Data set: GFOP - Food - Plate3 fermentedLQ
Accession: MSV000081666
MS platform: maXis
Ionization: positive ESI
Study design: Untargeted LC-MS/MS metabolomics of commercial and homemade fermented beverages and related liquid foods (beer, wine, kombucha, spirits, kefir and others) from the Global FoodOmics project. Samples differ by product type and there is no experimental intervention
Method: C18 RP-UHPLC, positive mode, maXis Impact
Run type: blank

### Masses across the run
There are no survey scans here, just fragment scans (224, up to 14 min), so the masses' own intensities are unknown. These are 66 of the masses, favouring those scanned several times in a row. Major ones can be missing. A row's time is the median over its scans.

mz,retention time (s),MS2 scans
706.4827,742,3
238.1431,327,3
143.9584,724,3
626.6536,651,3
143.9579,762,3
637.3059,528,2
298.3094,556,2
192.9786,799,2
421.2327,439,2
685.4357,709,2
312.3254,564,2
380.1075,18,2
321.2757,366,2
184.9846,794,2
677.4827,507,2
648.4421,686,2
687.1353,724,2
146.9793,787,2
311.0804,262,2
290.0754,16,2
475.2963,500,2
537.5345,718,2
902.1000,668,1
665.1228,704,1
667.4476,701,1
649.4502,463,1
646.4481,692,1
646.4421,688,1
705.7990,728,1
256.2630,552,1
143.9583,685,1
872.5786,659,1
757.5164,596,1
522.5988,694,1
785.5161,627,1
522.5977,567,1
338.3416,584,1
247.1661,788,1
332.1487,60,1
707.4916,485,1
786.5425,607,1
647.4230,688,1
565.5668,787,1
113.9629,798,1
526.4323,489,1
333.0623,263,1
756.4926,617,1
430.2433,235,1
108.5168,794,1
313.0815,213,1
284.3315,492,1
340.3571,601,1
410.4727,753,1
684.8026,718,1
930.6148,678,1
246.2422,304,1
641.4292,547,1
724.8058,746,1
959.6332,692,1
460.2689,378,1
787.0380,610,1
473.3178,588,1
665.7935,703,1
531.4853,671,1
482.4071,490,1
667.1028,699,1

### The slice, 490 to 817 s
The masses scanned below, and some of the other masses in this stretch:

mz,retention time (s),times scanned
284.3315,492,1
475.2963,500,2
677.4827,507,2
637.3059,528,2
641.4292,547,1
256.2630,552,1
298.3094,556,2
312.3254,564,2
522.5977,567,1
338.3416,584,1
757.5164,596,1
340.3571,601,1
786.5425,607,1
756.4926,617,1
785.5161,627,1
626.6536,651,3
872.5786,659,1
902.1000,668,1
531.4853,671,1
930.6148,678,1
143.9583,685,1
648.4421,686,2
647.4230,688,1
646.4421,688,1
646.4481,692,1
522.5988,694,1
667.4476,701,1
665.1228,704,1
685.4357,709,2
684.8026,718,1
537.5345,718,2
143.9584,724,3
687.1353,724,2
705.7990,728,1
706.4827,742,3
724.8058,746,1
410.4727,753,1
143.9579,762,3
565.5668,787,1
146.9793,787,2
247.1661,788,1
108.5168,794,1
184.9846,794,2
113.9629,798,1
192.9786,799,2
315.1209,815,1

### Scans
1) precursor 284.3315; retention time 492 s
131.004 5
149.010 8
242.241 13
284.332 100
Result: Tentative composition C19H42N+.

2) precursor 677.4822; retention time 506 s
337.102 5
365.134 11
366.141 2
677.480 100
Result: The ion is C34H70NaO11+. Another ion of the same compound would help confirm this.

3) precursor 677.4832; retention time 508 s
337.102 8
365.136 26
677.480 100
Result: The ion is C34H70NaO11+. Another ion of the same compound would help confirm this.

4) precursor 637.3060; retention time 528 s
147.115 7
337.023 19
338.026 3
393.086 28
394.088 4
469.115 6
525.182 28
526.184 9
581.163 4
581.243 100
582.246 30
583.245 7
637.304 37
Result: Tentative composition C33H51O8P2+. (p = 0.58).
Chance of each structure for C33H50O8P2 [M+H]+: 0.47 CC(C)(C)c1ccc(OP2(=O)OCC3(CO2)COP(=O)(Oc2ccc(C(C)(C)C)cc2C(C)(C)C)OC3)c(C(C)(C)C)c1; 0.53 none of these
Peaks: 637.304 C33H51O8P2+ (precursor); 581.243 C29H43O8P2+ loss of C4H8; 525.182 C25H35O8P2+; 469.115 C21H27O8P2+; 393.086 C15H23O8P2+

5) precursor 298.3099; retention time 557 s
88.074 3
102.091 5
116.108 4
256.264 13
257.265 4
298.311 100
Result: [M+H]+ of C19H39NO; a weak lead is Hexadecanoic acid propylamide, CCCCCCCCCCCCCCCC(=O)NCCC or something close to it. (p = 0.51).
Chance of each structure for C19H39NO [M+H]+: 0.35 Hexadecanoic acid propylamide, CCCCCCCCCCCCCCCC(=O)NCCC; 0.04 Palmitoylisopropylamide, CCCCCCCCCCCCCCCC(=O)NC(C)C; 0.61 none of these
Peaks: 298.311 C19H40NO+ (precursor); 256.264 C16H34NO+ loss of C3H6; 116.108 C6H14NO+; 102.091 C5H12NO+

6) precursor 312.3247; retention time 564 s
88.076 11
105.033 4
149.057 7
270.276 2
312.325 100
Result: Likely formula C20H41NO ([M+H]+, ion C20H42NO+).

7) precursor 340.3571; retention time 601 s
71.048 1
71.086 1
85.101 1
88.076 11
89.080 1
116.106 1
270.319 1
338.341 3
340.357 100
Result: Likely formula C22H45NO ([M+H]+, ion C22H46NO+). A better scan would help confirm this. (p = 0.92).
Chance of each structure for C22H45NO [M+H]+: 0.10 N-octadecylbutanamide, CCCCCCCCCCCCCCCCCCNC(=O)CCC; 0.05 4-octadecylmorpholine, CCCCCCCCCCCCCCCCCCN1CCOCC1; 0.03 2-methyl-N-octadecylpropanamide, CCCCCCCCCCCCCCCCCCNC(=O)C(C)C; 0.82 none of these
Peaks: 340.357 C22H46NO+ (precursor); 116.106 C6H14NO+; 88.076 C4H10NO+; 85.101 C6H13+; 71.086 C5H11+

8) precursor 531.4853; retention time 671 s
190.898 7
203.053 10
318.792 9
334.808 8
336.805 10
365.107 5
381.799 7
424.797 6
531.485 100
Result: The ion is C32H64N2NaO2+. Another ion of the same compound would help confirm this.

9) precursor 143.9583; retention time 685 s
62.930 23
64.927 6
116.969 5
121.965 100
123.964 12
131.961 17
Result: Reads as inorganic or metal-containing ion. (p = 0.80)

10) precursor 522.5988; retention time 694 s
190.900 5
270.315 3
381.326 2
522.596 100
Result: Tentative composition C36H76N+.

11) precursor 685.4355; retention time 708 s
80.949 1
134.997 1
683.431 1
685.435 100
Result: The ion is C42H63NaO4P+. Another ion of the same compound would help confirm this.

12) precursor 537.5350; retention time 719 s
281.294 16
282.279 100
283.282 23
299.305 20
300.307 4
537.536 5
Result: [M+H]+ of C34H68N2O2; a weak lead is N-[2-(hexadecanoylamino)ethyl]hexadecanamide, CCCCCCCCCCCCCCCC(=O)NCCNC(=O)CCCCCCCCCCCCCCC or something close to it. (p = 0.68).
Peaks: 537.536 C34H69N2O2+ (precursor); 299.305 C18H39N2O+; 282.279 C18H36NO+; 281.294 C18H37N2+

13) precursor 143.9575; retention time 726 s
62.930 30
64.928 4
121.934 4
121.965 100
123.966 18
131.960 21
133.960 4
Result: Reads as inorganic or metal-containing ion. (p = 0.80)

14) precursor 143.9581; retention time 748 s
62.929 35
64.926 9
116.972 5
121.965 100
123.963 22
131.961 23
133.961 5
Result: Reads as inorganic or metal-containing ion. (p = 0.80)

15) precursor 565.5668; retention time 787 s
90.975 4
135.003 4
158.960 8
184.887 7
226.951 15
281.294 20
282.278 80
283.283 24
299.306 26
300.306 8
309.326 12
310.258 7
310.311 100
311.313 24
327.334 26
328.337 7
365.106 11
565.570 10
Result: [M+H]+ of C36H72N2O2; a weak lead is N-[2-(hexadecanoylamino)ethyl]octadecanamide, CCCCCCCCCCCCCCCCCC(=O)NCCNC(=O)CCCCCCCCCCCCCCC or something close to it. A better scan would help confirm this. (p = 0.59).
Peaks: 565.570 C36H73N2O2+ (precursor); 310.311 C20H40NO+; 309.326 C20H41N2+; 299.306 C18H39N2O+; 282.278 C18H36NO+; 281.294 C18H37N2+

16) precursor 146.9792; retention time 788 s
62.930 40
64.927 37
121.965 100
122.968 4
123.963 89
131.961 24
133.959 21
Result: Reads as inorganic or metal-containing ion. (p = 0.80)

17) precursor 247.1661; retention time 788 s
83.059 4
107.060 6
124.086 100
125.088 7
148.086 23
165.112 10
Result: Tentative composition C12H19N6+. (p = 0.74).
Peaks: 148.086 C8H10N3+ loss of C4H9N3; 124.086 C6H10N3+; 107.060 C6H7N2+

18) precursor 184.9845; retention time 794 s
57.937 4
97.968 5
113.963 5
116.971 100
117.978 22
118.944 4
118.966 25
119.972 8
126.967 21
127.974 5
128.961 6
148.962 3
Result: Reads as inorganic or metal-containing ion. (p = 0.80)

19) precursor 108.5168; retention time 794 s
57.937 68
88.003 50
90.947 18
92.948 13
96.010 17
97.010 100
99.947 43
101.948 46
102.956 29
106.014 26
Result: Reads as inorganic or metal-containing ion. A better scan would help confirm this. (p = 0.76)

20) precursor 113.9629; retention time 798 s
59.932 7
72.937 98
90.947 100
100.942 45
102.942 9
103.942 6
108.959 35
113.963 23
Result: Reads as inorganic or metal-containing ion. (p = 0.80)

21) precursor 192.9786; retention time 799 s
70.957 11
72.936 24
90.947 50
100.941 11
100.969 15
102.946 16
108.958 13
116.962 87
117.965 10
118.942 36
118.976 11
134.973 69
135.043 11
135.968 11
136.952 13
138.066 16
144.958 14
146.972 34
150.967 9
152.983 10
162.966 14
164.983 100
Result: Reads as inorganic or metal-containing ion. (p = 0.80)

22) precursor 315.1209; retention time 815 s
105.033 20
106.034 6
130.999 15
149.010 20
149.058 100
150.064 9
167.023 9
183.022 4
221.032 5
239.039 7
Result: Tentative composition C18H19O5+. A better scan would help confirm this.

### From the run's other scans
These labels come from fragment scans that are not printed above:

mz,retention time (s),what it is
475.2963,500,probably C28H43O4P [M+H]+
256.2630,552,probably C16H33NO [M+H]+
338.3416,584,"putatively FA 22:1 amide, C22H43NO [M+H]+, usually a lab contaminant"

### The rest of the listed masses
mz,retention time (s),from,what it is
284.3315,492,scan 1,tentatively C19H42N+
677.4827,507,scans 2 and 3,probably C34H70NaO11+
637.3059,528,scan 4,tentatively C33H51O8P2+
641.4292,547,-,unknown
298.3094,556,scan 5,"tentatively Hexadecanoic acid propylamide or an isomer, C19H39NO [M+H]+"
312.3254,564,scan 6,probably C20H41NO [M+H]+
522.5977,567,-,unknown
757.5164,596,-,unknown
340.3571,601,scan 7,probably C22H45NO [M+H]+
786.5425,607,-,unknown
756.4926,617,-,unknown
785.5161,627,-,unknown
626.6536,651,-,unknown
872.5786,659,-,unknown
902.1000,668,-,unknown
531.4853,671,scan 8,probably C32H64N2NaO2+
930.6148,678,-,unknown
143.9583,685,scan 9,probably an inorganic or metal-containing ion
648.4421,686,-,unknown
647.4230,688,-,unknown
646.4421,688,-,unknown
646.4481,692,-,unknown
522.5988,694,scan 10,tentatively C36H76N+
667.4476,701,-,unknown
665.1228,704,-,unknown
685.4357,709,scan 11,probably C42H63NaO4P+
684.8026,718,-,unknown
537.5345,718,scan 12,"tentatively N-[2-(hexadecanoylamino)ethyl]hexadecanamide or an isomer, C34H68N2O2 [M+H]+, usually a lab contaminant"
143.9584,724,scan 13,probably an inorganic or metal-containing ion
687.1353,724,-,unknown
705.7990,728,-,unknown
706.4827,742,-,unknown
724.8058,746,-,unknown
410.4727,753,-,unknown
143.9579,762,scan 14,probably an inorganic or metal-containing ion
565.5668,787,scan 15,"tentatively N-[2-(hexadecanoylamino)ethyl]octadecanamide or an isomer, C36H72N2O2 [M+H]+, usually a lab contaminant"
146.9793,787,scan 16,probably an inorganic or metal-containing ion
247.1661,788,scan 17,tentatively C12H19N6+
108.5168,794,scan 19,probably an inorganic or metal-containing ion
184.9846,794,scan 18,probably an inorganic or metal-containing ion
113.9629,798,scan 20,probably an inorganic or metal-containing ion
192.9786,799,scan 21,probably an inorganic or metal-containing ion
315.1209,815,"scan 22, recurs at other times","tentatively C18H19O5+ (perhaps background, or a peak's tail)"